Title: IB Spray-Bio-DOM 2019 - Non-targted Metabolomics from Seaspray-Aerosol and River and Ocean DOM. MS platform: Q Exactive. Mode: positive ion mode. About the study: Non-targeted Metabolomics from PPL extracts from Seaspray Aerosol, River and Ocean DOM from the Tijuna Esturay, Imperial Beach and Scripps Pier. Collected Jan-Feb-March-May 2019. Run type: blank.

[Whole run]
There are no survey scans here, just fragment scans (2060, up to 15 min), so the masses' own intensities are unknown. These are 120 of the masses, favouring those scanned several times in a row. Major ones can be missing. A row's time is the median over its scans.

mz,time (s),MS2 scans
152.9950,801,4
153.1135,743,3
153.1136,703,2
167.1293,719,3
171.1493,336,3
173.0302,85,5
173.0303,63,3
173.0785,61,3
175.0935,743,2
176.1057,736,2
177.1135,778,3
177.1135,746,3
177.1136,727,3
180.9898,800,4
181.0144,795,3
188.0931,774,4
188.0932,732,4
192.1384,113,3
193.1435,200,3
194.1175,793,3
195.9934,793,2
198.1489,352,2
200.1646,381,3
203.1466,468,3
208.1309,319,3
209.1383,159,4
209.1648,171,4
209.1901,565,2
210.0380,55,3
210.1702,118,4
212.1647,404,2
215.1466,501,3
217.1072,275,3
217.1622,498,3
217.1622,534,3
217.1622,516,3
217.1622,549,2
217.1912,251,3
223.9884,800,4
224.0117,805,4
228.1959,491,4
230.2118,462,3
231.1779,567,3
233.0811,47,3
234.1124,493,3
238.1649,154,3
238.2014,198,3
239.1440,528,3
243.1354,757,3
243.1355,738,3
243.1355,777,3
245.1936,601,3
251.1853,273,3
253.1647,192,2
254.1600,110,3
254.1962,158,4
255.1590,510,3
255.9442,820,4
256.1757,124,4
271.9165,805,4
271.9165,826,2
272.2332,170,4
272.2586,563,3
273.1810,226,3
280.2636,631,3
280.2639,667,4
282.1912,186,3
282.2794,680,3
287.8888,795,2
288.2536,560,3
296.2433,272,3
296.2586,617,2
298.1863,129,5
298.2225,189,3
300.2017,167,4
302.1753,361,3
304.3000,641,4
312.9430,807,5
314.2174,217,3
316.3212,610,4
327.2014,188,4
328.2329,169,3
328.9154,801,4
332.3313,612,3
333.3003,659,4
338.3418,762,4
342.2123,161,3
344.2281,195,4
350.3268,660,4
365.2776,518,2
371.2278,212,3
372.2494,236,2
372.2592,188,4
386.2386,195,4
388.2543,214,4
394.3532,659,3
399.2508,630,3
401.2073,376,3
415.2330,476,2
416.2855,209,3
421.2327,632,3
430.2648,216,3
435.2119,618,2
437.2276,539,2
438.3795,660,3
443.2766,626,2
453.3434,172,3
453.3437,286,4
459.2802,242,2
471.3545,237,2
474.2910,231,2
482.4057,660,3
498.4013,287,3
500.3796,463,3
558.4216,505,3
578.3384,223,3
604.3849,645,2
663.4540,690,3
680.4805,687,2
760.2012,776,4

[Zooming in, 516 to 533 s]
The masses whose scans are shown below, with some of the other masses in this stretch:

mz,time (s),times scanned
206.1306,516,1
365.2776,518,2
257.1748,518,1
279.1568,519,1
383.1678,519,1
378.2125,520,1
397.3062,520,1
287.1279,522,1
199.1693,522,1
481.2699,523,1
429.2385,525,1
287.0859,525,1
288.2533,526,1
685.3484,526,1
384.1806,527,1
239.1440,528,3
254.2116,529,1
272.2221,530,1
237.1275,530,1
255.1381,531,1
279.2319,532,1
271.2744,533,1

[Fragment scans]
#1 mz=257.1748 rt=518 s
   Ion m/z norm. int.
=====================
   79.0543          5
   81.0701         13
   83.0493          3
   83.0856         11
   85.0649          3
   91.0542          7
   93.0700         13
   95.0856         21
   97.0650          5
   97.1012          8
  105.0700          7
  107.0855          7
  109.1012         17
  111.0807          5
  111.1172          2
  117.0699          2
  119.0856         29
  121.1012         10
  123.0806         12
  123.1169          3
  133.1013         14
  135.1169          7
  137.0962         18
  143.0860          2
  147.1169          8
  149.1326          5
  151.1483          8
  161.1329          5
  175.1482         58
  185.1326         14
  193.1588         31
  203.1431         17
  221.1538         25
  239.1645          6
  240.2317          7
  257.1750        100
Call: Tentatively the lipid FA 14:2;O2 (C14H24O4, [M+H]+).
Peaks: 79.0543 C6H7+; 81.0701 C6H9+; 83.0493 C5H7O+; 83.0856 C6H11+; 85.0649 C5H9O+; 91.0542 C7H7+; 93.0700 C7H9+; 95.0856 C7H11+; 97.0650 C6H9O+; 97.1012 C7H13+; 105.0700 C8H9+; 107.0855 C8H11+; 109.1012 C8H13+; 111.0807 C7H11O+; 111.1172 C8H15+; 117.0699 C9H9+; 119.0856 C9H11+; 121.1012 C9H13+; 123.0806 C8H11O+; 123.1169 C9H15+; 133.1013 C10H13+; 135.1169 C10H15+; 137.0962 C9H13O+; 143.0860 C11H11+; 147.1169 C11H15+; 149.1326 C11H17+; 151.1483 C11H19+; 161.1329 C12H17+; 175.1482 C13H19+; 185.1326 C14H17+; 193.1588 C13H21O+; 203.1431 C14H19O+; 221.1538 C14H21O2+; 239.1645 C14H23O3+; 257.1750 precursor

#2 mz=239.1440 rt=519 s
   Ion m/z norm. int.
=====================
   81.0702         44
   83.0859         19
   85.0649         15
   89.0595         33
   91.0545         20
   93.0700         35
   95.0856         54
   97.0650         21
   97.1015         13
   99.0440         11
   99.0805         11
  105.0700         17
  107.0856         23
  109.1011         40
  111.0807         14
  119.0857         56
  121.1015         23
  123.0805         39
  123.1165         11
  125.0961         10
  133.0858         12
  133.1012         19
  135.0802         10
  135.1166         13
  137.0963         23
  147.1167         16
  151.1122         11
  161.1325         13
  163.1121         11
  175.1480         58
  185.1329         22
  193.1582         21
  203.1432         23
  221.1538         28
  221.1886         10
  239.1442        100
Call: Ion formula C12H24NaOS+; adduct and structure open. Another ion of the same compound would help confirm this.

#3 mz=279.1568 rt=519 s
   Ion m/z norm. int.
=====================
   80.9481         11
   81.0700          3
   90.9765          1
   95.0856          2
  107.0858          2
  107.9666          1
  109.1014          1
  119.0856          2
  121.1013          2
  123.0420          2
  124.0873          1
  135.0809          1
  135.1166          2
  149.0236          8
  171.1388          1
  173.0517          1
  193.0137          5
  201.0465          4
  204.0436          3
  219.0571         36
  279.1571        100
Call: Elutes with scan 1, and the two masses fit one molecule, C14H24O4, as [M+H]+ there and [M+Na]+ here. That would make the ion C14H24NaO4+.

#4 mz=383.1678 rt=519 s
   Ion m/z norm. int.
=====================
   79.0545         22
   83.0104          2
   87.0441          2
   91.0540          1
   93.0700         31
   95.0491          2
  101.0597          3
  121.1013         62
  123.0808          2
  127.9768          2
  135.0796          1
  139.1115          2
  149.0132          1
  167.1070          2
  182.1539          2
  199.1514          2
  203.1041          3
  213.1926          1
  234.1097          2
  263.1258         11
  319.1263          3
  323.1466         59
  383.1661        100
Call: Likely formula C17H28O8 ([M+Na]+, ion C17H28NaO8+).
Peaks: 79.0545 C6H7+; 93.0700 C7H9+; 101.0597 C5H9O2+; 121.1013 C9H13+; 203.1041 C11H16NaO2+; 263.1258 C13H20NaO4+; 323.1466 C15H24NaO6+; 383.1661 precursor
Candidates for C17H28O8 [M+Na]+, with the chance of each: [5-acetyloxy-3,3-bis(2-acetyloxyethyl)pentyl] acetate, CC(=O)OCCC(CCOC(C)=O)(CCOC(C)=O)CCOC(C)=O, p=0.24; 4,6,8-triacetyloxynonan-2-yl acetate, CC(=O)OC(C)CC(CC(CC(C)OC(C)=O)OC(C)=O)OC(C)=O, p=0.17; [(2R,3R,4R,5S)-3,4,5-triacetyloxynonan-2-yl] acetate, CCCCC(OC(C)=O)C(OC(C)=O)C(OC(C)=O)C(C)OC(C)=O, p=0.06; [(2S,3S,4R)-2,3,4-triacetyloxynonyl] acetate, CCCCCC(OC(C)=O)C(OC(C)=O)C(COC(C)=O)OC(C)=O, p=0.04; other, p=0.49

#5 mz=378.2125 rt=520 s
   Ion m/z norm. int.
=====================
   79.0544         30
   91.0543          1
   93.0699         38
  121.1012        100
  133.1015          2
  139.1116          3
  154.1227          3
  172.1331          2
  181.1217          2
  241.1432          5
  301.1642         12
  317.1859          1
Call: Appears at about the same time as scan 4, and the two masses fit one molecule, C17H28O8, as [M+Na]+ there and [M+NH4]+ here. That would make the ion C17H32NO8+.
Peaks: 79.0544 C6H7+; 93.0699 C7H9+; 121.1012 C9H13+; 241.1432 C13H21O4+; 301.1642 C15H25O6+
Candidates for C17H28O8 [M+NH4]+, with the chance of each: 4,6,8-triacetyloxynonan-2-yl acetate, CC(=O)OC(C)CC(CC(CC(C)OC(C)=O)OC(C)=O)OC(C)=O, p=0.21; [5-acetyloxy-3,3-bis(2-acetyloxyethyl)pentyl] acetate, CC(=O)OCCC(CCOC(C)=O)(CCOC(C)=O)CCOC(C)=O, p=0.14; [(2R,3R,4R,5S)-3,4,5-triacetyloxynonan-2-yl] acetate, CCCCC(OC(C)=O)C(OC(C)=O)C(OC(C)=O)C(C)OC(C)=O, p=0.06; other, p=0.59

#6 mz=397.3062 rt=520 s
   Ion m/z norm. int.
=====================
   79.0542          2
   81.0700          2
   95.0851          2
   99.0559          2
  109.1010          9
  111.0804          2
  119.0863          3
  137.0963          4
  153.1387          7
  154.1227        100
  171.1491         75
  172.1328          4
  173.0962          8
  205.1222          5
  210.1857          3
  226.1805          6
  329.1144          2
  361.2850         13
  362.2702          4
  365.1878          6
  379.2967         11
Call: Likely formula C22H40N2O4 ([M+H]+, ion C22H41N2O4+).
Peaks: 109.1010 C8H13+; 153.1387 C9H17N2+; 154.1227 C9H16NO+; 171.1491 C9H19N2O+; 173.0962 C12H13O+; 205.1222 C13H17O2+; 226.1805 C13H24NO2+; 361.2850 C22H37N2O2+; 362.2702 C22H36NO3+; 379.2967 C22H39N2O3+
Candidates for C22H40N2O4 [M+H]+, with the chance of each: NC(=O)CC1(CNC(=O)CCCCCCCCCCCC(=O)O)CCCCC1 (in silico), p=0.11; other, p=0.89

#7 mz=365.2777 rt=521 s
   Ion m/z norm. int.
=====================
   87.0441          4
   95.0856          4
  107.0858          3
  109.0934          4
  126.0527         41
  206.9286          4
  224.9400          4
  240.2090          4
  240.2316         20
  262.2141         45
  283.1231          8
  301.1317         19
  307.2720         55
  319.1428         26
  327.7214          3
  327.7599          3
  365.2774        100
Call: [M+Na]+ of C19H38N2O3; probably Lauramidopropyl betaine, CCCCCCCCCCCC(=O)NCCC[N+](C)(C)CC(=O)[O-] or a near isomer. Class: Carboxylic acids and derivatives.
Peaks: 87.0441 C4H7O2+; 95.0856 C7H11+; 107.0858 C8H11+; 126.0527 C4H9NNaO2+; 240.2316 C15H30NO+; 262.2141 C15H29NNaO+; 307.2720 C17H36N2NaO+; 365.2774 precursor

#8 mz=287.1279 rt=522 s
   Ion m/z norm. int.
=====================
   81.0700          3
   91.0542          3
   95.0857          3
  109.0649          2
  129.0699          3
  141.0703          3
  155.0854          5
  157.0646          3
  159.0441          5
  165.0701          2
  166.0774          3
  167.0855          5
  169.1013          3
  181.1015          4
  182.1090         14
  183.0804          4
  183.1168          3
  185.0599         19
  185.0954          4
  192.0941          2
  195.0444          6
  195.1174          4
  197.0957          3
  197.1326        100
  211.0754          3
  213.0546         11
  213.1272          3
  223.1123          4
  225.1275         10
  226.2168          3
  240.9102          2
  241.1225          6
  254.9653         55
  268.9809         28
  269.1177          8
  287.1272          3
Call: Ion formula C17H19O4+; adduct and structure open.
Peaks: 155.0854 C12H11+; 159.0441 C10H7O2+; 167.0855 C13H11+; 181.1015 C14H13+; 182.1090 C14H14+•; 185.0599 C12H9O2+; 195.1174 C15H15+; 197.1326 C15H17+; 213.0546 C13H9O3+; 225.1275 C16H17O+; 241.1225 C16H17O2+; 269.1177 C17H17O3+; 287.1272 precursor

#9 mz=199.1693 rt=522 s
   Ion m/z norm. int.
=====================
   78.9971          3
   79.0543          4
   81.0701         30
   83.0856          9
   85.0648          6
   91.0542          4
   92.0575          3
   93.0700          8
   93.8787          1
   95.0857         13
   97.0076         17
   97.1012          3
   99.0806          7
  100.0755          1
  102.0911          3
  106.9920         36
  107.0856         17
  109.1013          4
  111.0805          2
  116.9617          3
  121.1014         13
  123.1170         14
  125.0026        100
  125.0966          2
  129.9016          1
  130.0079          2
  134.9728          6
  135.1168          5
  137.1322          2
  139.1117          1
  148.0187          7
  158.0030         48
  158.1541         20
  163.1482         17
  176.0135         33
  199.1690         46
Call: Ion formula C12H23O2+; adduct and structure open. Some main peaks are unassigned, so the spectrum may be mixed.

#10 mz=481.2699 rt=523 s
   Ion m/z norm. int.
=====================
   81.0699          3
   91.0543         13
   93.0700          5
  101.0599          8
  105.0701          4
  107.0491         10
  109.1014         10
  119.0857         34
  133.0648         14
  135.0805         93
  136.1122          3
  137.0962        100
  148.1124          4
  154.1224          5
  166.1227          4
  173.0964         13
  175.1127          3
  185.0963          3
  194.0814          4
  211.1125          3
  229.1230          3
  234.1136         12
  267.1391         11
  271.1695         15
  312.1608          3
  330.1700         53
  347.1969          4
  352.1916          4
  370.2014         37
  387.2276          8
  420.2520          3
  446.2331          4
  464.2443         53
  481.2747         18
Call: Ion C28H37N2O5+; neutral C28H33NO5, RDBE 13; structure open.
Peaks: 91.0543 C7H7+; 93.0700 C7H9+; 101.0599 C5H9O2+; 107.0491 C7H7O+; 109.1014 C8H13+; 119.0857 C9H11+; 133.0648 C9H9O+; 135.0805 C9H11O+; 137.0962 C9H13O+; 154.1224 C9H16NO+; 166.1227 C10H16NO+; 173.0964 C12H13O+; 234.1136 C13H16NO3+; 267.1391 C18H19O2+; 271.1695 C18H23O2+; 330.1700 C19H24NO4+; 347.1969 C19H27N2O4+; 352.1916 C22H26NO3+; 370.2014 C22H28NO4+; 387.2276 C22H31N2O4+; 464.2443 C28H34NO5+; 481.2747 precursor

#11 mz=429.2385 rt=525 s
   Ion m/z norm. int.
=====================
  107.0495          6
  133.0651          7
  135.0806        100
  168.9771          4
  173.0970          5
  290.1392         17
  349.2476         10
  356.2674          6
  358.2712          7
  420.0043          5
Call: Best ion formula, uncertain: C24H33N2O5+.
Peaks: 107.0495 C7H7O+; 133.0651 C9H9O+; 135.0806 C9H11O+; 173.0970 C12H13O+; 290.1392 C16H20NO4+

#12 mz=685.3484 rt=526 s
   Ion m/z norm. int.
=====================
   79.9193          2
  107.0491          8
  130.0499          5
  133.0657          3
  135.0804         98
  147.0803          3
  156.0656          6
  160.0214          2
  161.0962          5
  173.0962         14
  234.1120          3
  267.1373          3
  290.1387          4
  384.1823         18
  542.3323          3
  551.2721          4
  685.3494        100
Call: Likely formula C40H48N2O8 ([M+H]+, ion C40H49N2O8+).
Peaks: 107.0491 C7H7O+; 130.0499 C5H8NO3+; 135.0804 C9H11O+; 156.0656 C7H10NO3+; 161.0962 C11H13O+; 173.0962 C12H13O+; 290.1387 C16H20NO4+; 685.3494 precursor
Candidates for C40H48N2O8 [M+H]+, with the chance of each: CC(C)(c1ccc(O)cc1)c1ccc(OCC(O)CNC(=O)CCC(=O)NCC(O)COc2ccc(C(C)(C)c3ccc(O)cc3)cc2)cc1 (in silico), p=0.22; other, p=0.78

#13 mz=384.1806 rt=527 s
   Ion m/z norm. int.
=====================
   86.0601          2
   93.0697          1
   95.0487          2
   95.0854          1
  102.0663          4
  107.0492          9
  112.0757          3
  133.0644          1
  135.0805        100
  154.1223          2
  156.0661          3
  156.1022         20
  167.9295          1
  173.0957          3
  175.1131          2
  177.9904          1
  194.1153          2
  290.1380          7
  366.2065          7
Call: Likely formula C22H25NO5 ([M+H]+, ion C22H26NO5+).
Peaks: 107.0492 C7H7O+; 135.0805 C9H11O+; 156.1022 C8H14NO2+; 290.1380 C16H20NO4+

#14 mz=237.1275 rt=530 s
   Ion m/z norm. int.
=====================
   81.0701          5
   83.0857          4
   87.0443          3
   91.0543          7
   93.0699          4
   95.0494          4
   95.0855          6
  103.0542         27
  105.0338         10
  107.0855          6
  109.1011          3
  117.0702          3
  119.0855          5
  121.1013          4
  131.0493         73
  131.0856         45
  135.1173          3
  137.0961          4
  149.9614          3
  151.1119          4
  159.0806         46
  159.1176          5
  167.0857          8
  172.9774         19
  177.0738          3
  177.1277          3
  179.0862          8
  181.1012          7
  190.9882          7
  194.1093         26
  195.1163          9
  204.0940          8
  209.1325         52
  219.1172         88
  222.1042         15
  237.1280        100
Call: Ion formula C17H17O+; adduct and structure open.
Peaks: 81.0701 C6H9+; 83.0857 C6H11+; 91.0543 C7H7+; 93.0699 C7H9+; 95.0494 C6H7O+; 95.0855 C7H11+; 103.0542 C8H7+; 105.0338 C7H5O+; 107.0855 C8H11+; 119.0855 C9H11+; 121.1013 C9H13+; 131.0493 C9H7O+; 131.0856 C10H11+; 137.0961 C9H13O+; 159.0806 C11H11O+; 167.0857 C13H11+; 179.0862 C14H11+; 181.1012 C14H13+; 194.1093 C15H14+•; 195.1163 C15H15+; 209.1325 C16H17+; 219.1172 C17H15+; 222.1042 C16H14O+•; 237.1280 precursor

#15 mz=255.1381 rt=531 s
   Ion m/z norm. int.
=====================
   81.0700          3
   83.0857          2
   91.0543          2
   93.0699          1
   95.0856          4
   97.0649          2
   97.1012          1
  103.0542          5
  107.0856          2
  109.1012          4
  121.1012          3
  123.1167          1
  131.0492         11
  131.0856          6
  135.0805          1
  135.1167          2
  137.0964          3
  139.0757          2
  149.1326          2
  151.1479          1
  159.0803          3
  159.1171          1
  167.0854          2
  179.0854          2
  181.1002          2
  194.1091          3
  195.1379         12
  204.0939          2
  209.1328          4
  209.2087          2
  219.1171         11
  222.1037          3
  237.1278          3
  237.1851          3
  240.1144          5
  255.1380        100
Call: Ion formula C17H19O2+; adduct and structure open.
Peaks: 81.0700 C6H9+; 83.0857 C6H11+; 91.0543 C7H7+; 93.0699 C7H9+; 95.0856 C7H11+; 97.0649 C6H9O+; 97.1012 C7H13+; 103.0542 C8H7+; 107.0856 C8H11+; 109.1012 C8H13+; 121.1012 C9H13+; 123.1167 C9H15+; 131.0492 C9H7O+; 131.0856 C10H11+; 135.0805 C9H11O+; 135.1167 C10H15+; 137.0964 C9H13O+; 139.0757 C8H11O2+; 159.0803 C11H11O+; 159.1171 C12H15+; 167.0854 C13H11+; 179.0854 C14H11+; 194.1091 C15H14+•; 204.0939 C16H12+•; 209.1328 C16H17+; 219.1171 C17H15+; 222.1037 C16H14O+•; 237.1278 C17H17O+; 240.1144 C16H16O2+•; 255.1380 precursor

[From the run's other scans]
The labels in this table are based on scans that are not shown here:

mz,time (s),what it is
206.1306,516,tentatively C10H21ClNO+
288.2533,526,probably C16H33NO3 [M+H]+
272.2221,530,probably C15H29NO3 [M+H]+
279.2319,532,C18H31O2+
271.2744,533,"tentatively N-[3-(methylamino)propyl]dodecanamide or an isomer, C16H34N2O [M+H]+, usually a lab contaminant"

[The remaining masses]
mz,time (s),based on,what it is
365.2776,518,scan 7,"likely Lauramidopropyl betaine or an isomer, C19H38N2O3 [M+Na]+, usually a lab contaminant"
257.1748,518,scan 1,"tentatively FA 14:2;O2, C14H24O4 [M+H]+"
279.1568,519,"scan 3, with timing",probably [M+Na]+ of the molecule that gives 257.1748 (tentatively FA 14:2;O2)
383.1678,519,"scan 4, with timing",probably [M+Na]+ of the molecule that gives 378.2125 (C17H28O8)
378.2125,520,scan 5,probably C17H28O8 [M+NH4]+
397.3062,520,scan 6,probably C22H40N2O4 [M+H]+
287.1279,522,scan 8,C17H19O4+
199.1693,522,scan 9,probably C12H23O2+ (the spectrum may be mixed)
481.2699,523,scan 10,C28H37N2O5+
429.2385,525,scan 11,tentatively C24H33N2O5+
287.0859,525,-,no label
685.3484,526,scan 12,probably C40H48N2O8 [M+H]+
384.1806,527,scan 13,probably C22H25NO5 [M+H]+
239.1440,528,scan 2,probably C12H24NaOS+
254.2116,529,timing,probably [M+H-H2O]+ of the molecule that gives 272.2221 (C15H29NO3)
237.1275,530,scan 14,C17H17O+
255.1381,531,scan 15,C17H19O2+

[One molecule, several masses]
- At 518 s, 2 masses probably come from one molecule, tentatively FA 14:2;O2 (C14H24O4): 257.1748 [M+H]+ and 279.1568 [M+Na]+.
- At 520 s, 2 masses probably come from one molecule, C17H28O8: 378.2125 [M+NH4]+ and 383.1678 [M+Na]+.
- At 530 s, 2 masses probably come from one molecule, C15H29NO3: 272.2221 [M+H]+ and 254.2116 [M+H-H2O]+.